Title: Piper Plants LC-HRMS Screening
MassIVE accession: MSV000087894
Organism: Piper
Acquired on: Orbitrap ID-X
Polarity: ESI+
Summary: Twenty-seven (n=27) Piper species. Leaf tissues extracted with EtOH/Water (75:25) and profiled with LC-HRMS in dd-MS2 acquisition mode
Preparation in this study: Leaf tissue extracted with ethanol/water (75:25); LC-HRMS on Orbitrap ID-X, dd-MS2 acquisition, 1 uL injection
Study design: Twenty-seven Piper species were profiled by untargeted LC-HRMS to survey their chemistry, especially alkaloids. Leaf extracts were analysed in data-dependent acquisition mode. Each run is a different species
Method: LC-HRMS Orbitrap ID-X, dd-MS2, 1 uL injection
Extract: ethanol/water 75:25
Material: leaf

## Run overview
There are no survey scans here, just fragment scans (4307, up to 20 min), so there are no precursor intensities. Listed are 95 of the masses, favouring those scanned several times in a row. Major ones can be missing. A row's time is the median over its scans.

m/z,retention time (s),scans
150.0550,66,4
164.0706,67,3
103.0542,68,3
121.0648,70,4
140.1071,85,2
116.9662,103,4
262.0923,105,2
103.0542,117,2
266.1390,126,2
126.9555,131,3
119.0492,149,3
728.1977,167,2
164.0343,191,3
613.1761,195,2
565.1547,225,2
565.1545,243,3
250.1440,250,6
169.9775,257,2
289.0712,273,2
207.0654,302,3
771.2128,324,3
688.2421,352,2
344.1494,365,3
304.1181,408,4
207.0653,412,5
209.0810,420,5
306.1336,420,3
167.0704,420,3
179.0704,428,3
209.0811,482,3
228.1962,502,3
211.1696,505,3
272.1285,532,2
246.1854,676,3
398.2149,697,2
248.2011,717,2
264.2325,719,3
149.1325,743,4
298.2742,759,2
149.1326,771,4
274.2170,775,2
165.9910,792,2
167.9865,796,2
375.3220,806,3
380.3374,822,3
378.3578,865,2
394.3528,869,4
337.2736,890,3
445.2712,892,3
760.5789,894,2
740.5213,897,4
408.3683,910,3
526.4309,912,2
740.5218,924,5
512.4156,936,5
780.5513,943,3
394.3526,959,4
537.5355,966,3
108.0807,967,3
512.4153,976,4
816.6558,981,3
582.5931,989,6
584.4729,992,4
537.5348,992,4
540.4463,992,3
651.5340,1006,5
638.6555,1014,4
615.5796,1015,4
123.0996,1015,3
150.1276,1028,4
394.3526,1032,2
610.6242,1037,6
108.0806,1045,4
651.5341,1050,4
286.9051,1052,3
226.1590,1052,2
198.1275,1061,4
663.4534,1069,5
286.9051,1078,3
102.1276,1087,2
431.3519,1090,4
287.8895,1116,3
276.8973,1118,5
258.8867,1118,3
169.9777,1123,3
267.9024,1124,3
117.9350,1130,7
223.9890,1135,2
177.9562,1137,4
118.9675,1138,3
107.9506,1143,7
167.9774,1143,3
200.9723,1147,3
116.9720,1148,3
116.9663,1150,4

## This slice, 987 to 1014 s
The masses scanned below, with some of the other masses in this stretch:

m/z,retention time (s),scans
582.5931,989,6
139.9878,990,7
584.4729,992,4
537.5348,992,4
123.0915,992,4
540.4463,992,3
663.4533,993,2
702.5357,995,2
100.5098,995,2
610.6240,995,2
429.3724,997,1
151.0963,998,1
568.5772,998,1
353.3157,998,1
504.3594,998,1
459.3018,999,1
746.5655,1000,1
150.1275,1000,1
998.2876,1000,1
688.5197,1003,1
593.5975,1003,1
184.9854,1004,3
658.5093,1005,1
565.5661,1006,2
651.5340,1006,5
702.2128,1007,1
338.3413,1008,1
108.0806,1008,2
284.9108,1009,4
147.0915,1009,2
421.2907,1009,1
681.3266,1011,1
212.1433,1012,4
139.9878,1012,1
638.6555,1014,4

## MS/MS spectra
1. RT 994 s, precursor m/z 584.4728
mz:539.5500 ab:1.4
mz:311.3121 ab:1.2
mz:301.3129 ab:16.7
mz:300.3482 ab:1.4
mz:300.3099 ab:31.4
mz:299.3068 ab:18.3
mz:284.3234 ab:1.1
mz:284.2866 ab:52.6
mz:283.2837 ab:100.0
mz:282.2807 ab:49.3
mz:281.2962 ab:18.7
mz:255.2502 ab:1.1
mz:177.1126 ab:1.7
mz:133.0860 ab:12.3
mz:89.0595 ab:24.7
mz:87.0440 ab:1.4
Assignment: The ion is C30H66NO9+. This scan alone may not settle the call. Some main peaks are unassigned, so the spectrum may be mixed.

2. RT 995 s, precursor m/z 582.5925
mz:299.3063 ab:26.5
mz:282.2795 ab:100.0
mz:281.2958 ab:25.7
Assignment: Ion formula probably C36H76N3O2+.
Peak formulas, by exact mass: m/z 282.2795 C18H36NO+ | m/z 299.3063 C18H39N2O+
Ranked candidates for C36H72N2O2 [M+NH4]+: 0.43 N-[2-(hexadecanoylamino)ethyl]octadecanamide, CCCCCCCCCCCCCCCCCC(=O)NCCNC(=O)CCCCCCCCCCCCCCC | 0.57 not listed

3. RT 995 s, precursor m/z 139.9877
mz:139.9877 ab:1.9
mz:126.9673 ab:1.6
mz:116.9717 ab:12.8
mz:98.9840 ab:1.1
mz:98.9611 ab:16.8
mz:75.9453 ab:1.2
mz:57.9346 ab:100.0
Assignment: Likely inorganic or metal-containing ion.

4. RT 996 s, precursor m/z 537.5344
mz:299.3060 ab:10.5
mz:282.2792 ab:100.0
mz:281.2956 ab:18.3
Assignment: Likely N-[2-(hexadecanoylamino)ethyl]hexadecanamide, CCCCCCCCCCCCCCCC(=O)NCCNC(=O)CCCCCCCCCCCCCCC or a close isomer (C34H68N2O2, [M+H]+). Likely class: Fatty Acyls.
Peak formulas, by exact mass: m/z 281.2956 C18H37N2+ | m/z 282.2792 C18H36NO+ | m/z 299.3060 C18H39N2O+

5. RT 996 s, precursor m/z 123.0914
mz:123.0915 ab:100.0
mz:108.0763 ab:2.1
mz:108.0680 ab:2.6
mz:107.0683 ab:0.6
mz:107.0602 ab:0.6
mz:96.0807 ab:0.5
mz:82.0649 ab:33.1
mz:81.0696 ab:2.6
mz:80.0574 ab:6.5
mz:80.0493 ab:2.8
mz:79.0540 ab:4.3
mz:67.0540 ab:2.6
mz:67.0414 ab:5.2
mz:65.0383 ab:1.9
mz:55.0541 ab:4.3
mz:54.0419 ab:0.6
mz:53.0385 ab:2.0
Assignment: Candidate ion formulas, none certain: C7H11N2+ 0.75. If right, neutral C7H10N2, [M+H]+. Assuming C7H11N2+: fragments: 82.0649 C5H8N+, 81.0696 C6H9+, 80.0493 C5H6N+, 79.0540 C6H7+, 67.0540 C5H7+, 65.0383 C5H5+, 55.0541 C4H7+, 53.0385 C4H5+. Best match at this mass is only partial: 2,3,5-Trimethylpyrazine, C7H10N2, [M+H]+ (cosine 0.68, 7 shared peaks).

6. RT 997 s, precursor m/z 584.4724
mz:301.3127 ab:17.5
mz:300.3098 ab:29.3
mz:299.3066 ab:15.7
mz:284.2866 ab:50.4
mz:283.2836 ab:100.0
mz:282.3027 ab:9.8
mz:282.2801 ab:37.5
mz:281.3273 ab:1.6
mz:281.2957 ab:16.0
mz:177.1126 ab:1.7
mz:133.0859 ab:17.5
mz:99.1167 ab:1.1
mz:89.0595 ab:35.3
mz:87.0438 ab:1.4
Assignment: The ion is C30H66NO9+. This scan alone may not settle the call. Some main peaks are unassigned, so the spectrum may be mixed.

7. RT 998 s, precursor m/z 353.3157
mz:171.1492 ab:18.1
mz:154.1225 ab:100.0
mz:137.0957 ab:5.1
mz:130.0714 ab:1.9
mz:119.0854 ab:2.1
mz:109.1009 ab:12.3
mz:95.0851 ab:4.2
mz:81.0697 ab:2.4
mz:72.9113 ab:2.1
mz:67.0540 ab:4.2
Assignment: C21H41N2O2+; most likely C21H40N2O2 as [M+H]+. No structure assigned.
Peak formulas, by exact mass: m/z 67.0540 C5H7+ | m/z 95.0851 C7H11+ | m/z 109.1009 C8H13+ | m/z 137.0957 C9H13O+ | m/z 154.1225 C9H16NO+ | m/z 171.1492 C9H19N2O+

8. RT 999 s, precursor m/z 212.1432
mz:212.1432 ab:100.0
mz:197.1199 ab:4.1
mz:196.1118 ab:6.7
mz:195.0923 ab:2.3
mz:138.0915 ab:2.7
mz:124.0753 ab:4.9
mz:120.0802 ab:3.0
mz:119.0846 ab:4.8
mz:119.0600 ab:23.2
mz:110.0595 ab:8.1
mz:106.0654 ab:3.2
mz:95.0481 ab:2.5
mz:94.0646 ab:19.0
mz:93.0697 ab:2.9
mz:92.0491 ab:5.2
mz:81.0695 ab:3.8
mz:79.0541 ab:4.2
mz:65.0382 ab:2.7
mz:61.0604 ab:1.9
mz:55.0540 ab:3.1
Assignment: Ion formula probably C15H18N+.
Peak formulas, by exact mass: m/z 55.0540 C4H7+ | m/z 65.0382 C5H5+ | m/z 79.0541 C6H7+ | m/z 81.0695 C6H9+ | m/z 92.0491 C6H6N+ | m/z 93.0697 C7H9+ | m/z 94.0646 C6H8N+ | m/z 106.0654 C7H8N+ | m/z 119.0846 C9H11+ loss of C6H7N | m/z 120.0802 C8H10N+ loss of C7H8 | m/z 196.1118 C14H14N+ loss of CH4 | m/z 197.1199 C14H15N+• | m/z 212.1432 precursor

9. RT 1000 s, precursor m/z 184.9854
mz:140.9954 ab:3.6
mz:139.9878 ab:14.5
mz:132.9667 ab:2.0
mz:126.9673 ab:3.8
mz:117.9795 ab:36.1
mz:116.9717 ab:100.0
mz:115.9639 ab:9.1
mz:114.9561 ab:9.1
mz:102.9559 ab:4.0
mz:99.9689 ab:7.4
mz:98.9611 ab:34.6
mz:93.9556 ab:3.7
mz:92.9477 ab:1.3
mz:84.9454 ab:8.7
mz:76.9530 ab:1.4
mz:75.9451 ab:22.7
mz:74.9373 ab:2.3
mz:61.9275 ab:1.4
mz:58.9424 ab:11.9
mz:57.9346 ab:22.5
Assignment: Likely inorganic or metal-containing ion.

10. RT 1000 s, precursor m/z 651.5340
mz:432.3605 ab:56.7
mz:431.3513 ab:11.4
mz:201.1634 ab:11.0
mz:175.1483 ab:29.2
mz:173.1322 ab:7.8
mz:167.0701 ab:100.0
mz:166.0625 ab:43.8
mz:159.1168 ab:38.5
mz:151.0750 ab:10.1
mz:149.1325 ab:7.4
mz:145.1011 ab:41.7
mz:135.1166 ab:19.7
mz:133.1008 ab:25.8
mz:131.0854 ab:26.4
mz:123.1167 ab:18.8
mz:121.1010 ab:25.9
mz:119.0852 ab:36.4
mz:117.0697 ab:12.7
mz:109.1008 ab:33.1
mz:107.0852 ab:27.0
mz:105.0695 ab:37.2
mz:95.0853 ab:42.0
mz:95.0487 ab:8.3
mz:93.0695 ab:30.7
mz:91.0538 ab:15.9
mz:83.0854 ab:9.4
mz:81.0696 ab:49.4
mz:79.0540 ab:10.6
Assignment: Ion formula probably C43H71O4+.
Peak formulas, by exact mass: m/z 79.0540 C6H7+ | m/z 81.0696 C6H9+ | m/z 83.0854 C6H11+ | m/z 91.0538 C7H7+ | m/z 93.0695 C7H9+ | m/z 95.0487 C6H7O+ | m/z 95.0853 C7H11+ | m/z 105.0695 C8H9+ | m/z 107.0852 C8H11+ | m/z 109.1008 C8H13+ | m/z 117.0697 C9H9+ | m/z 119.0852 C9H11+ | m/z 121.1010 C9H13+ | m/z 123.1167 C9H15+ | m/z 131.0854 C10H11+ | m/z 133.1008 C10H13+ | m/z 135.1166 C10H15+ | m/z 145.1011 C11H13+ | m/z 149.1325 C11H17+ | m/z 151.0750 C9H11O2+ | m/z 159.1168 C12H15+ | m/z 166.0625 C9H10O3+• | m/z 167.0701 C9H11O3+ | m/z 173.1322 C13H17+ | m/z 175.1483 C13H19+ | m/z 201.1634 C15H21+ | m/z 431.3513 C28H47O3+ | m/z 432.3605 C28H48O3+•

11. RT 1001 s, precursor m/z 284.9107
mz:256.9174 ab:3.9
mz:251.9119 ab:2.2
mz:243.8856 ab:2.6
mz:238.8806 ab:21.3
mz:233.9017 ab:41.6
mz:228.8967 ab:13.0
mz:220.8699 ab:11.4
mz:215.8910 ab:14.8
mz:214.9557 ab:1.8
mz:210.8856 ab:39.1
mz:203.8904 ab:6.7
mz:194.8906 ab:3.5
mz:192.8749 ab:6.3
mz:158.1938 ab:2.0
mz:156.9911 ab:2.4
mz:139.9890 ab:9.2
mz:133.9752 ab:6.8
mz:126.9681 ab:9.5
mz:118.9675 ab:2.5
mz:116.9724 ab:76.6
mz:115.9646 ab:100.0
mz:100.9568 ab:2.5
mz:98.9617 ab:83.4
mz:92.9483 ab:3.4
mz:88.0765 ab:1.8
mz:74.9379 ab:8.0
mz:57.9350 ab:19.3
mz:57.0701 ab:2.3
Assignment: Likely inorganic or metal-containing ion.

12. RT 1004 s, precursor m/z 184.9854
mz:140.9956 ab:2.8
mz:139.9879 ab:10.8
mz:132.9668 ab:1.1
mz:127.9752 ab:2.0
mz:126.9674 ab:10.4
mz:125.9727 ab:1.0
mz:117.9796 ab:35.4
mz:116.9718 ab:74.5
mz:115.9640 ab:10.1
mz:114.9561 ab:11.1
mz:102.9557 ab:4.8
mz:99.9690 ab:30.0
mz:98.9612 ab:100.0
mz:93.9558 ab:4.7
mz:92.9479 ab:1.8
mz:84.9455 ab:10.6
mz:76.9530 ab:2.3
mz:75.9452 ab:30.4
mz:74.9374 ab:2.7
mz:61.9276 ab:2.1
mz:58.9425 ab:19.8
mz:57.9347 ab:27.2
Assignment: Likely inorganic or metal-containing ion.

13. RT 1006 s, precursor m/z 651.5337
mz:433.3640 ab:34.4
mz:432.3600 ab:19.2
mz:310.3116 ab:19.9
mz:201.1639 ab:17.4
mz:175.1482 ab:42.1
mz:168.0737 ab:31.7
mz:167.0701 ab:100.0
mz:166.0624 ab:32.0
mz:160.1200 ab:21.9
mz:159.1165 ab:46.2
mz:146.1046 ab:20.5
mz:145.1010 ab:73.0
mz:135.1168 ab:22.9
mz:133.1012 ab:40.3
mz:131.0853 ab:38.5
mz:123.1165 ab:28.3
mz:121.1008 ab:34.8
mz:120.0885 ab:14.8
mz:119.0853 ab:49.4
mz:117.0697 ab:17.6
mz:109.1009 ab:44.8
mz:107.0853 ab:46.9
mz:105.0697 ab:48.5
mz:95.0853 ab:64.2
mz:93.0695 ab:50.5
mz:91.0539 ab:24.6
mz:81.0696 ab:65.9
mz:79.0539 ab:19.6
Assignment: Candidate ion formulas, none certain: C43H71O4+ 0.62. Assuming C43H71O4+: fragments: 201.1639 C15H21+, 175.1482 C13H19+, 167.0701 C9H11O3+, 159.1165 C12H15+, 145.1010 C11H13+, 135.1168 C10H15+, 133.1012 C10H13+, 131.0853 C10H11+, 123.1165 C9H15+, 121.1008 C9H13+, 119.0853 C9H11+, 117.0697 C9H9+, 109.1009 C8H13+, 107.0853 C8H11+, 105.0697 C8H9+, 95.0853 C7H11+, 93.0695 C7H9+, 91.0539 C7H7+, 81.0696 C6H9+, 79.0539 C6H7+.

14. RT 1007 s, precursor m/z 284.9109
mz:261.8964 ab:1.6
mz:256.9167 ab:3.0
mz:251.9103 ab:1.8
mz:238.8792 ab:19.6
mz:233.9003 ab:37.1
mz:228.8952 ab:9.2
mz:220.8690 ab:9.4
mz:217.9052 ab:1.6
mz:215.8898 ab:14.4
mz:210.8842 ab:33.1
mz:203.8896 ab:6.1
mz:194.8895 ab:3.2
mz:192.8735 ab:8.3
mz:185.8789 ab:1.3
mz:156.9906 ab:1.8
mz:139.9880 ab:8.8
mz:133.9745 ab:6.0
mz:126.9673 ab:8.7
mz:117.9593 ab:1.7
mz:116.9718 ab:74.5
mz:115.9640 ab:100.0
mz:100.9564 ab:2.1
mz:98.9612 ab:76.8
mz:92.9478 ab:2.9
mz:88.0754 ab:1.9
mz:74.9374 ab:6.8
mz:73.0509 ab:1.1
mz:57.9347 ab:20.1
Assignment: Likely inorganic or metal-containing ion.

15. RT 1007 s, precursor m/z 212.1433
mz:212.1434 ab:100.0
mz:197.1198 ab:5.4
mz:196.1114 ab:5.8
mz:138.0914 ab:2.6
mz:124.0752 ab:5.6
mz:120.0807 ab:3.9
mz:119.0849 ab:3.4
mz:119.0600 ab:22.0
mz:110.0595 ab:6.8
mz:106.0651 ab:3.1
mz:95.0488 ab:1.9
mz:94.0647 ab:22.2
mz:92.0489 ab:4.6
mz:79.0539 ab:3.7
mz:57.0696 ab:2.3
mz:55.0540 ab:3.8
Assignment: Ion formula probably C15H18N+.
Peak formulas, by exact mass: m/z 55.0540 C4H7+ | m/z 57.0696 C4H9+ | m/z 79.0539 C6H7+ | m/z 92.0489 C6H6N+ | m/z 94.0647 C6H8N+ | m/z 106.0651 C7H8N+ | m/z 119.0849 C9H11+ loss of C6H7N | m/z 120.0807 C8H10N+ loss of C7H8 | m/z 196.1114 C14H14N+ loss of CH4 | m/z 197.1198 C14H15N+• | m/z 212.1434 precursor

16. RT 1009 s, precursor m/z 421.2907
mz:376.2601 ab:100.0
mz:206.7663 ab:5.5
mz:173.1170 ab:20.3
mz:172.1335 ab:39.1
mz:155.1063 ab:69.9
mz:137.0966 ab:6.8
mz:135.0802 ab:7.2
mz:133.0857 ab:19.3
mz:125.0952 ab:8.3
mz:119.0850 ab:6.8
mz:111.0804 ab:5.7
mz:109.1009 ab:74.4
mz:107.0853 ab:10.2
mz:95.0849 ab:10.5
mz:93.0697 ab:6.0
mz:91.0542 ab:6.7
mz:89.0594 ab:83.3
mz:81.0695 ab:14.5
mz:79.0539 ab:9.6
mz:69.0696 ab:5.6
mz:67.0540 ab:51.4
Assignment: Small ions: 173.1170 C9H17O3+, 172.1335 C9H18NO2+, 155.1063 C9H15O2+, 135.0802 C9H11O+, 133.0857 C6H13O3+, 119.0850 C9H11+, 111.0804 C7H11O+, 109.1009 C8H13+, 107.0853 C8H11+, 95.0849 C7H11+, 93.0697 C7H9+, 91.0542 C7H7+, 89.0594 C4H9O2+, 81.0695 C6H9+, 79.0539 C6H7+, 69.0696 C5H9+, 67.0540 C5H7+. Commonly read as 133.0857 (polyethylene glycol unit), 89.0594 (polyethylene glycol unit), though other structures fit.

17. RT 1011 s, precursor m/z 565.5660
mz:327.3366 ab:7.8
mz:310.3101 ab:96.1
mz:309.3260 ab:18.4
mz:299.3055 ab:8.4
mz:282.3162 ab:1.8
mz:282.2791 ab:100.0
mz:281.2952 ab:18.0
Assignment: Likely N-[2-(hexadecanoylamino)ethyl]octadecanamide, CCCCCCCCCCCCCCCCCC(=O)NCCNC(=O)CCCCCCCCCCCCCCC or a close isomer (C36H72N2O2, [M+H]+). Likely class: Fatty Acyls.
Peak formulas, by exact mass: m/z 281.2952 C18H37N2+ | m/z 282.2791 C18H36NO+ | m/z 299.3055 C18H39N2O+ | m/z 309.3260 C20H41N2+ | m/z 310.3101 C20H40NO+ | m/z 327.3366 C20H43N2O+

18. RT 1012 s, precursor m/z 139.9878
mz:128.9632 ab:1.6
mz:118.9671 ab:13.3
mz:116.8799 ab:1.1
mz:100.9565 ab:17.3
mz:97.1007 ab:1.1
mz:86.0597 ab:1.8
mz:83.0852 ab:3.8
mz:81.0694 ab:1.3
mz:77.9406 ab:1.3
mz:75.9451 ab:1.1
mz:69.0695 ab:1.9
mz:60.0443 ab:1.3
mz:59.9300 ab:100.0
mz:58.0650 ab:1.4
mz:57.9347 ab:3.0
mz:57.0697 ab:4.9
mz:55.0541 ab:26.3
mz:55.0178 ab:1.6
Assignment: Likely inorganic or metal-containing ion. This scan alone may not settle the call.

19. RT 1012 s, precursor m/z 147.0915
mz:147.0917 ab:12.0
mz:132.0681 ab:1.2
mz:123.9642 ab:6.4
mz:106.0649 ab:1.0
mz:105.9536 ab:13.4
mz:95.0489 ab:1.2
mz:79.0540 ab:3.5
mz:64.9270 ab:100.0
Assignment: Ion formula probably C9H11N2+. This spectrum alone may not be enough to confirm it. Some main peaks are unassigned, so the spectrum may be mixed.

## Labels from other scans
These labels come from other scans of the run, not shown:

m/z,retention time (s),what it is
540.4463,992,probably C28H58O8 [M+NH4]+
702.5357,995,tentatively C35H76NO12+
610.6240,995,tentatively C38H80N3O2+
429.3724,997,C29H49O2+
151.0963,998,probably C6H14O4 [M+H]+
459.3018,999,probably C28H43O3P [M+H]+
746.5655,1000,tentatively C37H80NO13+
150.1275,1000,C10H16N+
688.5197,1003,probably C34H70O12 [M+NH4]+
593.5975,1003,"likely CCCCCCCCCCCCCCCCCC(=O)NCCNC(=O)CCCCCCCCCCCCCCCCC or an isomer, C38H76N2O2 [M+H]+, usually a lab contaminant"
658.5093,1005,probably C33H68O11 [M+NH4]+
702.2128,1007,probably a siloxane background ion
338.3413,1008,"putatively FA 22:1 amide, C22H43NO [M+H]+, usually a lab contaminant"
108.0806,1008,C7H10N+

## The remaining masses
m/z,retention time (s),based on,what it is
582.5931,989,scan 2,tentatively C36H76N3O2+
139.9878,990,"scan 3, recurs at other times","probably an inorganic or metal-containing ion (perhaps background, or a peak's tail)"
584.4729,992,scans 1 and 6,probably C30H66NO9+ (the spectrum may be mixed)
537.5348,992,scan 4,"likely N-[2-(hexadecanoylamino)ethyl]hexadecanamide or an isomer, C34H68N2O2 [M+H]+, usually a lab contaminant"
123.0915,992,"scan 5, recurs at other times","unlabelled (perhaps background, or a peak's tail)"
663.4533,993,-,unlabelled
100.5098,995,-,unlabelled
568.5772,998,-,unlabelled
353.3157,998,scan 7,probably C21H40N2O2 [M+H]+
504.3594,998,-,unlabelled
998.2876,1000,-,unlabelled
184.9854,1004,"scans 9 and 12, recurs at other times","probably an inorganic or metal-containing ion (perhaps background, or a peak's tail)"
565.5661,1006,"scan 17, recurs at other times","likely N-[2-(hexadecanoylamino)ethyl]octadecanamide or an isomer, C36H72N2O2 [M+H]+, usually a lab contaminant (perhaps background, or a peak's tail)"
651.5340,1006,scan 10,tentatively C43H71O4+
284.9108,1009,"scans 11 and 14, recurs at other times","probably an inorganic or metal-containing ion (perhaps background, or a peak's tail)"
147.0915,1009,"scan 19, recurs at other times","tentatively C9H11N2+ (the spectrum may be mixed) (perhaps background, or a peak's tail)"
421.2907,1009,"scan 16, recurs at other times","unlabelled (perhaps background, or a peak's tail)"
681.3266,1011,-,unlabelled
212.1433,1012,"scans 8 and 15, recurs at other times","tentatively C15H18N+ (perhaps background, or a peak's tail)"
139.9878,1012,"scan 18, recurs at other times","probably an inorganic or metal-containing ion (perhaps background, or a peak's tail)"
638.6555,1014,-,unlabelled